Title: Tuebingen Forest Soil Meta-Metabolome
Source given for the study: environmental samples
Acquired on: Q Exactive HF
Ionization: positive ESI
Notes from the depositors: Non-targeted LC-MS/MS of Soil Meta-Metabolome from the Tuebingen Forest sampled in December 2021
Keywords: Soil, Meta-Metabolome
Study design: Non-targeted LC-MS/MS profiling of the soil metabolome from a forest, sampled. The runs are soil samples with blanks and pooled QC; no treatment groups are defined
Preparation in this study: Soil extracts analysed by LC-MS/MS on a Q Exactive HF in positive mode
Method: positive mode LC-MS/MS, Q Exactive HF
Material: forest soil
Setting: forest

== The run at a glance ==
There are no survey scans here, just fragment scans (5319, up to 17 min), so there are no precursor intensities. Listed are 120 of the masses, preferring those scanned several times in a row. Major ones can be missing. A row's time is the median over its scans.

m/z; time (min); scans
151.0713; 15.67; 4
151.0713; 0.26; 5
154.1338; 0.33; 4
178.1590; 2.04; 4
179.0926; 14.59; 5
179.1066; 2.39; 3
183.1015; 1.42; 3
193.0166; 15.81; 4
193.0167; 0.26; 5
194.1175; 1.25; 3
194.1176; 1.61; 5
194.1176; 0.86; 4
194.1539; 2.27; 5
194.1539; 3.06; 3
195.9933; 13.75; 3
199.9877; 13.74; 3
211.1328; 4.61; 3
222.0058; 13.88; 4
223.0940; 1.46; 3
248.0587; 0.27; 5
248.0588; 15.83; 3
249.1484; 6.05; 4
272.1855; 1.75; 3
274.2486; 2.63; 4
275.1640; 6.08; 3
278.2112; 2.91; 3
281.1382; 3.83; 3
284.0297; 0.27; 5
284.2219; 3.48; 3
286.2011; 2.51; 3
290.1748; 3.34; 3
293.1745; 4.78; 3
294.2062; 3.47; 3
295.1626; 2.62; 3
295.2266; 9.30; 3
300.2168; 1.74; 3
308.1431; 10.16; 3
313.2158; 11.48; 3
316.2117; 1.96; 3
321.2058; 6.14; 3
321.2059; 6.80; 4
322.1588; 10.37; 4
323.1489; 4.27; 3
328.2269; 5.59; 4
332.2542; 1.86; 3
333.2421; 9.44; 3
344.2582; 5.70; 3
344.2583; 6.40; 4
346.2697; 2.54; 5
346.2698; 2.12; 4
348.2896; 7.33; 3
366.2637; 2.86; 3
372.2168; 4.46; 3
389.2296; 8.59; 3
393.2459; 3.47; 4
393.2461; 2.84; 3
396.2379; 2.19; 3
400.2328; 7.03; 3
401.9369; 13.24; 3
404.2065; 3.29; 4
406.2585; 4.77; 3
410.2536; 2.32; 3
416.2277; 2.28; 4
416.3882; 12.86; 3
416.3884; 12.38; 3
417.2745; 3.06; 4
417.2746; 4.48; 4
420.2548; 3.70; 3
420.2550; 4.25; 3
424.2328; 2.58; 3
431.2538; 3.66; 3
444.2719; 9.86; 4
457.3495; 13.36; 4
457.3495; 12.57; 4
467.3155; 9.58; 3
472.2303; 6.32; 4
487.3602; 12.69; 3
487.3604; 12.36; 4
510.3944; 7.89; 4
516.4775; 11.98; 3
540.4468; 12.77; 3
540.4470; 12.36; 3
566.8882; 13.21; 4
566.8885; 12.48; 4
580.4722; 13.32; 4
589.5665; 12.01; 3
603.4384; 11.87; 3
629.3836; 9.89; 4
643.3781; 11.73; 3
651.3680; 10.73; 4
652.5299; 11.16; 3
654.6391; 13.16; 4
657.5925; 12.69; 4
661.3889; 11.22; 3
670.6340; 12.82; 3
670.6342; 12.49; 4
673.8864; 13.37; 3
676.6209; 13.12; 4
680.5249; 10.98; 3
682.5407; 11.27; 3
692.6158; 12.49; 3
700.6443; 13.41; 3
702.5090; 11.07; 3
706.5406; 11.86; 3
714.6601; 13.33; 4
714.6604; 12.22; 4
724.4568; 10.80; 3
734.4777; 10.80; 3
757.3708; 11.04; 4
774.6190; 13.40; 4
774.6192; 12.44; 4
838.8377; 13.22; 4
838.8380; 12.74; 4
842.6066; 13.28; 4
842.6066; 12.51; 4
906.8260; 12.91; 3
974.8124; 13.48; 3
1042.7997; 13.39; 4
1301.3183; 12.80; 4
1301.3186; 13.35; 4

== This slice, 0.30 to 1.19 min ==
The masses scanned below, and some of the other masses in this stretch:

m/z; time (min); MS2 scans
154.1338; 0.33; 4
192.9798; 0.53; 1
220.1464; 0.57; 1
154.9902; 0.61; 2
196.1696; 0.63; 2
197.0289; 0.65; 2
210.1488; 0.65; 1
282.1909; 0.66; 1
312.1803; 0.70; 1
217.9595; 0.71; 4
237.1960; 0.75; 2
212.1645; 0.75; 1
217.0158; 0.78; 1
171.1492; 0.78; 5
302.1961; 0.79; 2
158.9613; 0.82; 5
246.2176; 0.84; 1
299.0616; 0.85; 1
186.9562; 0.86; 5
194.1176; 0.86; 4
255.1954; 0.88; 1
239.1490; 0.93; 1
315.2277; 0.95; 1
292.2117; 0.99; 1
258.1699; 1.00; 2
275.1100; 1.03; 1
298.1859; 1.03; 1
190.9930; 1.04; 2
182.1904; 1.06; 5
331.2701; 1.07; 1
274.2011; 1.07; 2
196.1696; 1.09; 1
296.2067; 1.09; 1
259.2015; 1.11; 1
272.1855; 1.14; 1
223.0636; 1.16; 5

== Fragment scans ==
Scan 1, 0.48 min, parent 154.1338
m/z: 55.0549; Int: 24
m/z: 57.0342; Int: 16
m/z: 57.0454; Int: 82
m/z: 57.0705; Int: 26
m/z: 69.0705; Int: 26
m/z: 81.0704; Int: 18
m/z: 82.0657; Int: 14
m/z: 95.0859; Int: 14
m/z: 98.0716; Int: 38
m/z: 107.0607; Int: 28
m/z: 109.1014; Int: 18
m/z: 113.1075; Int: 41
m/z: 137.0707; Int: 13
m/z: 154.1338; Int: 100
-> The ion is C8H16N3+.
Assigned peaks:
  154.1338: precursor
  113.1075: C6H13N2+ loss of C2H3N
  98.0716: C4H8N3+ loss of C4H8
  95.0859: C7H11+ loss of CH5N3
  82.0657: C5H8N+ loss of C3H8N2
  81.0704: C6H9+ loss of C2H7N3
  69.0705: C5H9+ loss of C3H7N3
  57.0705: C4H9+ loss of C4H7N3
  57.0454: C2H5N2+ loss of C6H11N
  55.0549: C4H7+ loss of C4H9N3

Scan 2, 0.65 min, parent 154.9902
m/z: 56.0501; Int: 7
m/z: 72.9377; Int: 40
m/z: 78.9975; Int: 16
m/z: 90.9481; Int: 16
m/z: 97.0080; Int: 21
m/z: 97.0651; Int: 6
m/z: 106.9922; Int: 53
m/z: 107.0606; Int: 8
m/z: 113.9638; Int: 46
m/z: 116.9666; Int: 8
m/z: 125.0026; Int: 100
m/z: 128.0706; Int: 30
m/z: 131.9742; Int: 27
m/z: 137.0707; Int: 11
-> Probably not a sample metabolite as such: iron adduct ion, FeC4H7N2O+.

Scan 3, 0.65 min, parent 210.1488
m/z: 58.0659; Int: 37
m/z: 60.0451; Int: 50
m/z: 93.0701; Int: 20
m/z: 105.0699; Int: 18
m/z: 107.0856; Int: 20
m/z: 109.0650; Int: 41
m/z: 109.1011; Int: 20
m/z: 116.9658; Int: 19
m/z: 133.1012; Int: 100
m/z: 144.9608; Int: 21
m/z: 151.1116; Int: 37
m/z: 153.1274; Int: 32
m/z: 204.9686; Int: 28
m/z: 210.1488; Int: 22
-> The ion is C12H20NO2+.
Assigned peaks:
  210.1488: precursor
  153.1274: C10H17O+ loss of C2H3NO
  151.1116: C10H15O+ loss of C2H5NO
  109.1011: C8H13+ loss of C4H7NO2
  109.0650: C7H9O+ loss of C5H11NO
  107.0856: C8H11+ loss of C4H9NO2
  105.0699: C8H9+ loss of C4H11NO2
  93.0701: C7H9+ loss of C5H11NO2
  60.0451: C2H6NO+ loss of C10H14O
  58.0659: C3H8N+ loss of C9H12O2

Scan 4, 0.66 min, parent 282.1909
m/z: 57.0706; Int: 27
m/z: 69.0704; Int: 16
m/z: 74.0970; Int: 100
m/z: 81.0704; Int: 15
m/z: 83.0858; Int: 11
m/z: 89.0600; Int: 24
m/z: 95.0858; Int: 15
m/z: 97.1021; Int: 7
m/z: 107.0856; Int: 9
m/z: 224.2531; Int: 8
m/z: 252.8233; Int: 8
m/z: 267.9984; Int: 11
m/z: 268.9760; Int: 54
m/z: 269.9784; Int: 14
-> Tentative composition C12H28NO6+.
Assigned peaks:
  107.0856: C8H11+
  97.1021: C7H13+
  95.0858: C7H11+
  89.0600: C4H9O2+ loss of C8H19NO4
  83.0858: C6H11+
  81.0704: C6H9+
  69.0704: C5H9+
  57.0706: C4H9+

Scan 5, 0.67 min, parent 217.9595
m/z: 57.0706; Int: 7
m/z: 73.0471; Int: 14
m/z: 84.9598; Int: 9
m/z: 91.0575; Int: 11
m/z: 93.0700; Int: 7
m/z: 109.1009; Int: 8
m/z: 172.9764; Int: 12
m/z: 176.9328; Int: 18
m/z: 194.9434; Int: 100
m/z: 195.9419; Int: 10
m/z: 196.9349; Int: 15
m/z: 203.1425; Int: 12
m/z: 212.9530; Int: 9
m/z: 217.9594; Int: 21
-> Formula: undetermined. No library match.

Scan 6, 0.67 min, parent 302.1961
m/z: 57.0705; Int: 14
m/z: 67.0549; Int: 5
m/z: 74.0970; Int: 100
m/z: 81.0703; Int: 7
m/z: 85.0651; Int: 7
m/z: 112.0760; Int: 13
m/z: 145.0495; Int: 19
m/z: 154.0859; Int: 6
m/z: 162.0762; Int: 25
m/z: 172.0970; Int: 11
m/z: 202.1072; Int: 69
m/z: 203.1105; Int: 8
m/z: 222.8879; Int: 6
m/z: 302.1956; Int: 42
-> C15H28NO5+; most likely C15H27NO5 as [M+H]+. No structure assigned.
Assigned peaks:
  302.1956: precursor
  202.1072: C9H16NO4+ loss of C6H12O
  172.0970: C8H14NO3+ loss of C7H14O2
  162.0762: C6H12NO4+ loss of C9H16O
  154.0859: C8H12NO2+ loss of C7H16O3
  145.0495: C6H9O4+ loss of C9H19NO
  112.0760: C6H10NO+ loss of C9H18O4
  85.0651: C5H9O+
  81.0703: C6H9+
  74.0970: C4H12N+
  67.0549: C5H7+
  57.0705: C4H9+
Ranked candidates for C15H27NO5 [M+H]+:
  CC1(C)CC(O)CC(C)(C)N1CCOC(=O)CCC(=O)O 27%
  CC1(C)CC(O)CC(C)(C)N1C(CCCC(=O)O)C(=O)O (in silico) 11%
  CC1(C)CC(O)CC(C)(C)N1CCOC(=O)CCOC=O 7%
  not listed 55%

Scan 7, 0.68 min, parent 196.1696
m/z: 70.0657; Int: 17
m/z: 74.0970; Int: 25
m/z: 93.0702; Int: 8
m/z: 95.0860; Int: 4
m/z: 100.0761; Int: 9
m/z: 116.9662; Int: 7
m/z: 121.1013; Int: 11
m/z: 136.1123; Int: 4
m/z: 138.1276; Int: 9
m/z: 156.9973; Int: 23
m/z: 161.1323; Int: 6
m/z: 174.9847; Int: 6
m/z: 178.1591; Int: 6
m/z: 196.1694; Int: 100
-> The ion is C12H22NO+.
Assigned peaks:
  196.1694: precursor
  178.1591: C12H20N+ loss of H2O
  161.1323: C12H17+ loss of H2O + NH3
  138.1276: C9H16N+ loss of C3H6O
  136.1123: C9H14N+ loss of C3H8O
  100.0761: C5H10NO+ loss of C7H12
  95.0860: C7H11+ loss of C5H11NO
  93.0702: C7H9+ loss of C5H13NO
  74.0970: C4H12N+ loss of C8H10O
  70.0657: C4H8N+ loss of C8H14O

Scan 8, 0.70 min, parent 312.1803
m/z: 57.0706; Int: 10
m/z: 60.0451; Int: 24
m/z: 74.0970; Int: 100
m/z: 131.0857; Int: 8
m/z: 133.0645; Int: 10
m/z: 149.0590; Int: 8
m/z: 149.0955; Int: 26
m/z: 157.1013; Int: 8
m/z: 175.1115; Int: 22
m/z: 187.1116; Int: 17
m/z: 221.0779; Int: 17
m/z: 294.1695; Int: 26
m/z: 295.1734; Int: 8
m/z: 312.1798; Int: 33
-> The ion is C16H26NO5+.
Assigned peaks:
  312.1798: precursor
  294.1695: C16H24NO4+ loss of H2O
  187.1116: C13H15O+
  175.1115: C12H15O+ loss of C4H11NO4
  157.1013: C12H13+
  149.0590: C9H9O2+ loss of C7H17NO3
  133.0645: C9H9O+ loss of C7H17NO4
  74.0970: C4H12N+
  60.0451: C2H6NO+
  57.0706: C4H9+

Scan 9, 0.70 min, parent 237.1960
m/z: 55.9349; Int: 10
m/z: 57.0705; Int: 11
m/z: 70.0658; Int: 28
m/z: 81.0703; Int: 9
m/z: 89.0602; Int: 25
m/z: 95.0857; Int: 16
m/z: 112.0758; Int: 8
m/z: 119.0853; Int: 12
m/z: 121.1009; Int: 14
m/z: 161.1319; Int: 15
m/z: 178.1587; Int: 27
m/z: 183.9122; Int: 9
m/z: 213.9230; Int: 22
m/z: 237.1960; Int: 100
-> C14H25N2O+; most likely C14H24N2O as [M+H]+. No structure assigned. A better scan would help confirm this.
Assigned peaks:
  237.1960: precursor
  178.1587: C12H20N+ loss of C2H5NO
  161.1319: C12H17+ loss of C2H8N2O
  119.0853: C9H11+ loss of C5H14N2O
  112.0758: C6H10NO+ loss of C8H15N
  95.0857: C7H11+ loss of C7H14N2O
  81.0703: C6H9+ loss of C8H16N2O
  70.0658: C4H8N+ loss of C10H17NO
  57.0705: C4H9+ loss of C10H16N2O

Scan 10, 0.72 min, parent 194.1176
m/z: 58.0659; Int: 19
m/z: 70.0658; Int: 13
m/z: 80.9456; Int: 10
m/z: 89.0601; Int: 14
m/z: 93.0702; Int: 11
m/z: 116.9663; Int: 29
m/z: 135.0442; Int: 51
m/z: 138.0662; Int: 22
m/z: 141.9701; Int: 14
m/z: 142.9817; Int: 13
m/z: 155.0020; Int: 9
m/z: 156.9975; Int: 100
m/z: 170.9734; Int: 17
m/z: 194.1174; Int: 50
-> The ion is C11H16NO2+. A better scan would help confirm this. Some main peaks are unassigned, so the spectrum may be mixed.

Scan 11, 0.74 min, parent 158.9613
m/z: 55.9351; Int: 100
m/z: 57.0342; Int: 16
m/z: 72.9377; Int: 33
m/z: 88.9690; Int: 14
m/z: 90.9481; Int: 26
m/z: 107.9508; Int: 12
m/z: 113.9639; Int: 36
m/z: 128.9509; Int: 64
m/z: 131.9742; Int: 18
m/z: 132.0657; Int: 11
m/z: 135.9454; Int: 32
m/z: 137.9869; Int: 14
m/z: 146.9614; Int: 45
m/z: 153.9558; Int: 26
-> Likely salt cluster ion.

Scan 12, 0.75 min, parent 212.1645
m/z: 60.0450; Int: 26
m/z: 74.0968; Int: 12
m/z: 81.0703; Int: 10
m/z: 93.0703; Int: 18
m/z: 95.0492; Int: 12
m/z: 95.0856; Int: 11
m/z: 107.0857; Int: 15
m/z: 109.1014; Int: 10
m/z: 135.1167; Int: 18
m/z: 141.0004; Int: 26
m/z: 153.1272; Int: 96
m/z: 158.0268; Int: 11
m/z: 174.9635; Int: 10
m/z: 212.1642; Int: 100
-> Tentative composition C12H22NO2+.
Assigned peaks:
  212.1642: precursor
  153.1272: C10H17O+ loss of C2H5NO
  109.1014: C8H13+ loss of C4H9NO2
  107.0857: C8H11+ loss of C4H11NO2
  95.0856: C7H11+ loss of C5H11NO2
  95.0492: C6H7O+ loss of C6H15NO
  93.0703: C7H9+ loss of C5H13NO2
  81.0703: C6H9+ loss of C6H13NO2
  74.0968: C4H12N+ loss of C8H10O2
  60.0450: C2H6NO+ loss of C10H16O

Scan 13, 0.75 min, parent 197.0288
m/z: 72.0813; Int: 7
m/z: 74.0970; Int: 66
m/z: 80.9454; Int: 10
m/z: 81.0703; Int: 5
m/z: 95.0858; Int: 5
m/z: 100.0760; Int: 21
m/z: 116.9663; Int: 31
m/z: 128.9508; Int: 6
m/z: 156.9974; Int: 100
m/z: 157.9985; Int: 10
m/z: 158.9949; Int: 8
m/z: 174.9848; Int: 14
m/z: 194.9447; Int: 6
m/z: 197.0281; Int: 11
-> Likely inorganic or metal-containing ion. A better scan would help confirm this.

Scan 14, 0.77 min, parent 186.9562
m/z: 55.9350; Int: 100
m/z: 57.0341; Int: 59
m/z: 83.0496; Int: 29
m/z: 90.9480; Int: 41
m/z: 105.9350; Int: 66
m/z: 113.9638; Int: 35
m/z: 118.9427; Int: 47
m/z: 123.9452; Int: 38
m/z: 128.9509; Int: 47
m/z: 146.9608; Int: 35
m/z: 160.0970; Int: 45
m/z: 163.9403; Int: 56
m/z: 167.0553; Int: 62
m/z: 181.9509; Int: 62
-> Likely inorganic or metal-containing ion.

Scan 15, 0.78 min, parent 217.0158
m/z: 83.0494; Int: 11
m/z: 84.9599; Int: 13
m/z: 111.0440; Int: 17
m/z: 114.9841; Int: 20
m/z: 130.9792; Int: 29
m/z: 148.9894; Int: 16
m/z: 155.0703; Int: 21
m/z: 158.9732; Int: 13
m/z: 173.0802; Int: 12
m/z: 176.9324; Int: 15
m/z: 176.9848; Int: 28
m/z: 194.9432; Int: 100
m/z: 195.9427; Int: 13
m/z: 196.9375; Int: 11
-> Probably not a sample metabolite as such: iron adduct ion, FeC7H13O4+.

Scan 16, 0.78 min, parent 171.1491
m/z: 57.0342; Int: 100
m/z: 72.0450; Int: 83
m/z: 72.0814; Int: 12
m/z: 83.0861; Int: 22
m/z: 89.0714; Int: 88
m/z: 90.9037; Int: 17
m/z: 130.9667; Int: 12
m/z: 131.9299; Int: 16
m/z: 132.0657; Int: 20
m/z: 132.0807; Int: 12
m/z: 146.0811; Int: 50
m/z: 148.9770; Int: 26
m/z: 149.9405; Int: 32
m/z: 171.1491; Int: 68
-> C9H19N2O+; most likely C9H18N2O as [M+H]+. No structure assigned.
Assigned peaks:
  171.1491: precursor
  89.0714: C3H9N2O+ loss of C6H10
  83.0861: C6H11+ loss of C3H8N2O
  72.0814: C4H10N+ loss of C5H9NO
  72.0450: C3H6NO+ loss of C6H13N
  57.0342: C3H5O+ loss of C6H14N2

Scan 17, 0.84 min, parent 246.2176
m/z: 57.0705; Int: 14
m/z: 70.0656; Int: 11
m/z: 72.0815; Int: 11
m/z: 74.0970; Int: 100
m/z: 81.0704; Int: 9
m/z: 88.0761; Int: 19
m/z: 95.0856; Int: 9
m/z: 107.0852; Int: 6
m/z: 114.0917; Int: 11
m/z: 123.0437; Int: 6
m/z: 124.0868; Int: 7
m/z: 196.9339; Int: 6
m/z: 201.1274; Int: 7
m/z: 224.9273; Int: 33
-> Fragments with one fitting formula: 114.0917 C6H12NO+, 95.0856 C7H11+, 88.0761 C4H10NO+, 74.0970 C4H12N+, 70.0656 C4H8N+. Formula: undetermined. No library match.

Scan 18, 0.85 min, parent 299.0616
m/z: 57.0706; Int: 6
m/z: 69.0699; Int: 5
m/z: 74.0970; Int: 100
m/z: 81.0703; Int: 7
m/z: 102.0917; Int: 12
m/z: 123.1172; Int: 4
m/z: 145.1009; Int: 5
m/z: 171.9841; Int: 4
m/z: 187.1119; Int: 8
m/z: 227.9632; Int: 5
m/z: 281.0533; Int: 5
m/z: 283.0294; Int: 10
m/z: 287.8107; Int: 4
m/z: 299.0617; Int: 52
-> Fragments with one fitting formula: 81.0703 C6H9+, 69.0699 C5H9+. Formula candidates: C13H16ClN2O2S+ 0.08. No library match.

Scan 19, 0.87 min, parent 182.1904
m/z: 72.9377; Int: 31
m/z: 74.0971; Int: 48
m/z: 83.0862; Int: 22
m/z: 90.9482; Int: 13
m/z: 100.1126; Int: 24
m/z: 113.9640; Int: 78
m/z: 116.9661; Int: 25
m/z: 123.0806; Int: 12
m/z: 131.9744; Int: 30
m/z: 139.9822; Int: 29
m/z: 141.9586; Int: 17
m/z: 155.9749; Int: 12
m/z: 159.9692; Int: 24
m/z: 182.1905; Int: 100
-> Tentative composition C12H24N+. Some main peaks are unassigned, so the spectrum may be mixed.

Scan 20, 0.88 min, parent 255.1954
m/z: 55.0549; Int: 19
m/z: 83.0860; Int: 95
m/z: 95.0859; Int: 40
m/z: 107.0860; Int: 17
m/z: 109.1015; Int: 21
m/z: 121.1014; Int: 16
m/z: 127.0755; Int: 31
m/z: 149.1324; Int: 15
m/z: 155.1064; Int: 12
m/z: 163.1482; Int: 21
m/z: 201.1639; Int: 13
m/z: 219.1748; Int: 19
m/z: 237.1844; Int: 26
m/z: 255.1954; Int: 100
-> The ion is C15H27O3+.
Assigned peaks:
  255.1954: precursor
  237.1844: C15H25O2+ loss of H2O
  219.1748: C15H23O+ loss of 2 H2O
  201.1639: C15H21+ loss of 3 H2O
  163.1482: C12H19+ loss of C3H8O3
  155.1064: C9H15O2+ loss of C6H12O
  149.1324: C11H17+ loss of C4H10O3
  127.0755: C7H11O2+ loss of C8H16O
  109.1015: C8H13+ loss of C7H14O3
  107.0860: C8H11+ loss of C7H16O3
  95.0859: C7H11+ loss of C8H16O3
  83.0860: C6H11+ loss of C9H16O3
  55.0549: C4H7+

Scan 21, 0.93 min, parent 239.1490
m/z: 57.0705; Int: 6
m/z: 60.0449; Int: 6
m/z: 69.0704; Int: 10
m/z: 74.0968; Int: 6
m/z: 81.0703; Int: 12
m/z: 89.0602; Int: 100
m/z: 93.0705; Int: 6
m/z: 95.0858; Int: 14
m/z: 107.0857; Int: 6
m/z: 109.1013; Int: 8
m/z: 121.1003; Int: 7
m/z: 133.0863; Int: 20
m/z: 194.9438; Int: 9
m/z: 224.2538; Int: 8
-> C10H23O6+; most likely C10H22O6 as [M+H]+. No structure assigned.
Assigned peaks:
  109.1013: C8H13+
  107.0857: C8H11+
  95.0858: C7H11+
  93.0705: C7H9+
  89.0602: C4H9O2+ loss of C6H14O4
  81.0703: C6H9+
  69.0704: C5H9+
  57.0705: C4H9+ loss of C6H14O6
Ranked candidates for C10H22O6 [M+H]+:
  pentaethylene glycol, OCCOCCOCCOCCOCCO 21%
  not listed 79%

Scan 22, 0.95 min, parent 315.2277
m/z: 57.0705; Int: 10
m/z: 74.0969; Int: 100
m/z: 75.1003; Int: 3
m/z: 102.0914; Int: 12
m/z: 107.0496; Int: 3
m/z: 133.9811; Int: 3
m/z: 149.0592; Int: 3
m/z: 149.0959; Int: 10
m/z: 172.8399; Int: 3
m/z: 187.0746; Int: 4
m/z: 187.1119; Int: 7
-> Tentative composition C16H31N2O4+. This ion alone may not settle the call.
Assigned peaks:
  187.1119: C13H15O+
  102.0914: C5H12NO+
  74.0969: C4H12N+
  57.0705: C4H9+

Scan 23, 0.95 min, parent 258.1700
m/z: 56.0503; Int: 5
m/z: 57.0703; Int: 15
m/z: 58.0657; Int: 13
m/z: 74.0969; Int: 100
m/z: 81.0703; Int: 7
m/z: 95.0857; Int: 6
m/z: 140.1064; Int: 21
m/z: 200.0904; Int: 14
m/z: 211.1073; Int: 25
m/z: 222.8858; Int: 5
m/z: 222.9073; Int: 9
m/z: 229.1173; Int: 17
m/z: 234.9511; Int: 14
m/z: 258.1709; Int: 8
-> Tentative composition C13H24NO4+.
Assigned peaks:
  258.1709: precursor
  95.0857: C7H11+ loss of C6H13NO4
  81.0703: C6H9+ loss of C7H15NO4
  57.0703: C4H9+

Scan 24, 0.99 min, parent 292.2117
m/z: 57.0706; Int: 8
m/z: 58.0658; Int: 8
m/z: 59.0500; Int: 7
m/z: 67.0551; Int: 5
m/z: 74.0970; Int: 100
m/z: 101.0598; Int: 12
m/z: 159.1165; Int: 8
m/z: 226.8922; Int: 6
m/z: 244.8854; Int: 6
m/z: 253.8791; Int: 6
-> Tentative composition C14H30NO5+.
Assigned peaks:
  101.0598: C5H9O2+ loss of C9H21NO3
  74.0970: C4H12N+
  67.0551: C5H7+
  59.0500: C3H7O+
  58.0658: C3H8N+
  57.0706: C4H9+

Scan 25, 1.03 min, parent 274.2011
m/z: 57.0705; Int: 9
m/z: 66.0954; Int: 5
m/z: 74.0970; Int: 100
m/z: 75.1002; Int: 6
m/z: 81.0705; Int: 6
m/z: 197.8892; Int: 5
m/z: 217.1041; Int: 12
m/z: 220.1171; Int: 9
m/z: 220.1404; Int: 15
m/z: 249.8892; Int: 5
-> Tentative composition C14H28NO4+.
Assigned peaks:
  81.0705: C6H9+ loss of C8H19NO4
  74.0970: C4H12N+
  57.0705: C4H9+
Ranked candidates:
  CC1CC(C)(C)CC2(C(=O)OC(C)(C)C)OOC12 as [M+NH4]+ 4%
  CCCCN(C(=O)OC(C)(C)C)C(=O)OC(C)(C)C as [M+H]+ 3%
  CC(C)CN1C(=O)CCC1(O)C(O)CCCC(C)O as [M+H]+ (in silico) 3%
  not listed 90%

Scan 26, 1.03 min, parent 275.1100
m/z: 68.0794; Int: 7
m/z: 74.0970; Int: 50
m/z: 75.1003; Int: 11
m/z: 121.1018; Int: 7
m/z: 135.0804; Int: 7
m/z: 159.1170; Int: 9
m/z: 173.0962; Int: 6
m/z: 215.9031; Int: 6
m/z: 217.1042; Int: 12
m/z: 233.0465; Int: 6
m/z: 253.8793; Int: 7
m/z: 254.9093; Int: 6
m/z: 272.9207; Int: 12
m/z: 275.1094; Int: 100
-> Fragments with one fitting formula: 135.0804 C9H11O+, 74.0970 C4H12N+. Formula: undetermined. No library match.

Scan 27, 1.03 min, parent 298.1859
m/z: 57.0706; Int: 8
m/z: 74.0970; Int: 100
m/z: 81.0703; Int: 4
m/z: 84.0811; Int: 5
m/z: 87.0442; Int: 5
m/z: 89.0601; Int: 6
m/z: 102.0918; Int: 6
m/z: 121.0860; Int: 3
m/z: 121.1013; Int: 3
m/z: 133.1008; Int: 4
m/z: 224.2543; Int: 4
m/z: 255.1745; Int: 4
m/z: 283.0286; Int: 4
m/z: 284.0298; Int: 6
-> Tentative composition C12H28NO7+.
Assigned peaks:
  89.0601: C4H9O2+
  87.0442: C4H7O2+
  81.0703: C6H9+
  57.0706: C4H9+

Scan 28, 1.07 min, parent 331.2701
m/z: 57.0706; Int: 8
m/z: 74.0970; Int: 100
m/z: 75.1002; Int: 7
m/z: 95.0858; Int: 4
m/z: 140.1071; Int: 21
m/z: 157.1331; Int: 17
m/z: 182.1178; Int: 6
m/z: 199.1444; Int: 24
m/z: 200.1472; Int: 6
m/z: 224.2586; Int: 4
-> Fragments with one fitting formula: 140.1071 C8H14NO+, 74.0970 C4H12N+. Formula candidates: C16H35N4O3+ 0.42. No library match.

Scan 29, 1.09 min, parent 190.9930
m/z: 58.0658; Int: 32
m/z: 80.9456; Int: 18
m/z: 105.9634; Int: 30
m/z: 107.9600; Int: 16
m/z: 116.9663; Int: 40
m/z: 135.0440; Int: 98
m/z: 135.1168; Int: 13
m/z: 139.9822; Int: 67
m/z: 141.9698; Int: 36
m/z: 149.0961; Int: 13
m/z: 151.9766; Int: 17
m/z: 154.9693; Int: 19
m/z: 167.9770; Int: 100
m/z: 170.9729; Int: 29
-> Likely inorganic or metal-containing ion.

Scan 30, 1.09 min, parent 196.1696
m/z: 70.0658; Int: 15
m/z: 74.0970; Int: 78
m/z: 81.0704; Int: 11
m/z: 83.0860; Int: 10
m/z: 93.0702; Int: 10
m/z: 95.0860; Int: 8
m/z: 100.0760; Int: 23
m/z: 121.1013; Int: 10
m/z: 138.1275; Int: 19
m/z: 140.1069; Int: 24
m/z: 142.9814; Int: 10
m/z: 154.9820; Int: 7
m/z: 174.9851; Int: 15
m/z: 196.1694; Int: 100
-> The ion is C12H22NO+.
Assigned peaks:
  196.1694: precursor
  140.1069: C8H14NO+ loss of C4H8
  138.1275: C9H16N+ loss of C3H6O
  100.0760: C5H10NO+ loss of C7H12
  95.0860: C7H11+ loss of C5H11NO
  93.0702: C7H9+ loss of C5H13NO
  83.0860: C6H11+ loss of C6H11NO
  81.0704: C6H9+ loss of C6H13NO
  74.0970: C4H12N+ loss of C8H10O
  70.0658: C4H8N+ loss of C8H14O

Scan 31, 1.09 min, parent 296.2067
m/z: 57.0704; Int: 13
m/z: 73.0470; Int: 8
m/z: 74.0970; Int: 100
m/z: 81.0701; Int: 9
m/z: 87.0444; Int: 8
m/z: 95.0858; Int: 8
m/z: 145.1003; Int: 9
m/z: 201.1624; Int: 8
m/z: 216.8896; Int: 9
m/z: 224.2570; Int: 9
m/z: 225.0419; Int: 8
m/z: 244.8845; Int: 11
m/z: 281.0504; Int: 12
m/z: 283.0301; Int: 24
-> Tentative composition C13H30NO6+.
Assigned peaks:
  95.0858: C7H11+
  87.0444: C4H7O2+
  81.0701: C6H9+
  74.0970: C4H12N+
  57.0704: C4H9+

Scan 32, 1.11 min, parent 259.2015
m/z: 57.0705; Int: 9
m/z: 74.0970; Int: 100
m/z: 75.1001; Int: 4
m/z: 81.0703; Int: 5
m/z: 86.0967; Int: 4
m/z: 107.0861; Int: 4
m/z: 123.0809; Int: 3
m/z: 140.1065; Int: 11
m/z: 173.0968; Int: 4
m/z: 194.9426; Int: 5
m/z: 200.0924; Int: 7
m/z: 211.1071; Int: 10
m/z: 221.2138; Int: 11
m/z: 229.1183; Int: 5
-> Tentative composition C13H27N2O3+.
Assigned peaks:
  140.1065: C8H14NO+ loss of C5H13NO2
  81.0703: C6H9+ loss of C7H18N2O3
  74.0970: C4H12N+ loss of C9H15NO3
  57.0705: C4H9+

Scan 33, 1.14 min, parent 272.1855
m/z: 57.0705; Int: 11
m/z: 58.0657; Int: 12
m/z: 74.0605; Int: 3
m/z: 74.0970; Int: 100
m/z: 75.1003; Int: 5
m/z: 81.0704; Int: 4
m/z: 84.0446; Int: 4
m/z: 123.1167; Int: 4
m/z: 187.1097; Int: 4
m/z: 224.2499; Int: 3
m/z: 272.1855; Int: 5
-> The ion is C14H26NO4+.
Assigned peaks:
  272.1855: precursor
  57.0705: C4H9+

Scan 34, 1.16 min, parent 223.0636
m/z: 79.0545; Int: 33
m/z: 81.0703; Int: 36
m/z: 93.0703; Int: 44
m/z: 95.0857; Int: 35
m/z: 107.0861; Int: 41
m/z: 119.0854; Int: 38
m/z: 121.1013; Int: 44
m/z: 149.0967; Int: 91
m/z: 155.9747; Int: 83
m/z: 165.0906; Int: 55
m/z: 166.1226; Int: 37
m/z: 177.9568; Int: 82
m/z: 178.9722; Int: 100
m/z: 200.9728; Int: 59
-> Likely inorganic or metal-containing ion. A better scan would help confirm this.

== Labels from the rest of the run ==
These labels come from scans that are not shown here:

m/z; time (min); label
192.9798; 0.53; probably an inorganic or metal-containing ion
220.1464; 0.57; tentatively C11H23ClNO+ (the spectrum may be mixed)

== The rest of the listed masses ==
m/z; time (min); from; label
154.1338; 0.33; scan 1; C8H16N3+
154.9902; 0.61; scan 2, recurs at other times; probably an iron adduct ion (perhaps background, or a peak's tail)
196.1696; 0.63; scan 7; C12H22NO+
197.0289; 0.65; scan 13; probably an inorganic or metal-containing ion
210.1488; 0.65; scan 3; C12H20NO2+
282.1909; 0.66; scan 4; tentatively C12H28NO6+
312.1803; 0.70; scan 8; C16H26NO5+
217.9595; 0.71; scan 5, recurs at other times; unknown (perhaps background, or a peak's tail)
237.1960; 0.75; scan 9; probably C14H24N2O [M+H]+
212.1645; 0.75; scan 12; tentatively C12H22NO2+
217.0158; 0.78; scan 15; probably an iron adduct ion
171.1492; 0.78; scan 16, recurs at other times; probably C9H18N2O [M+H]+ (perhaps background, or a peak's tail)
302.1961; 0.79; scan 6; probably C15H27NO5 [M+H]+
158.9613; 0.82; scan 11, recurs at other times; probably a salt cluster ion (perhaps background, or a peak's tail)
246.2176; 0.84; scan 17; unknown
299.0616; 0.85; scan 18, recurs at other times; unknown (perhaps background, or a peak's tail)
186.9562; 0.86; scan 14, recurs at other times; probably an inorganic or metal-containing ion (perhaps background, or a peak's tail)
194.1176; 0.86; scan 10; probably C11H16NO2+ (the spectrum may be mixed)
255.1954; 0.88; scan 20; C15H27O3+
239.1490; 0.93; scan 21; probably C10H22O6 [M+H]+
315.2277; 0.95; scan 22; tentatively C16H31N2O4+
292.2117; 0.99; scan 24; tentatively C14H30NO5+
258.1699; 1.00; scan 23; tentatively C13H24NO4+
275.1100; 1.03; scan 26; unknown
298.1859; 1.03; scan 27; tentatively C12H28NO7+
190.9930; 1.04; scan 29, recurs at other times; probably an inorganic or metal-containing ion (perhaps background, or a peak's tail)
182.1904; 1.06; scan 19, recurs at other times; tentatively C12H24N+ (the spectrum may be mixed) (perhaps background, or a peak's tail)
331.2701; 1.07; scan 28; unknown
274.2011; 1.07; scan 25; tentatively C14H28NO4+
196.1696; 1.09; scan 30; C12H22NO+
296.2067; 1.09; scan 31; tentatively C13H30NO6+
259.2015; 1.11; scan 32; tentatively C13H27N2O3+
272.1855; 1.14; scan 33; C14H26NO4+
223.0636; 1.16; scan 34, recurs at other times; probably an inorganic or metal-containing ion (perhaps background, or a peak's tail)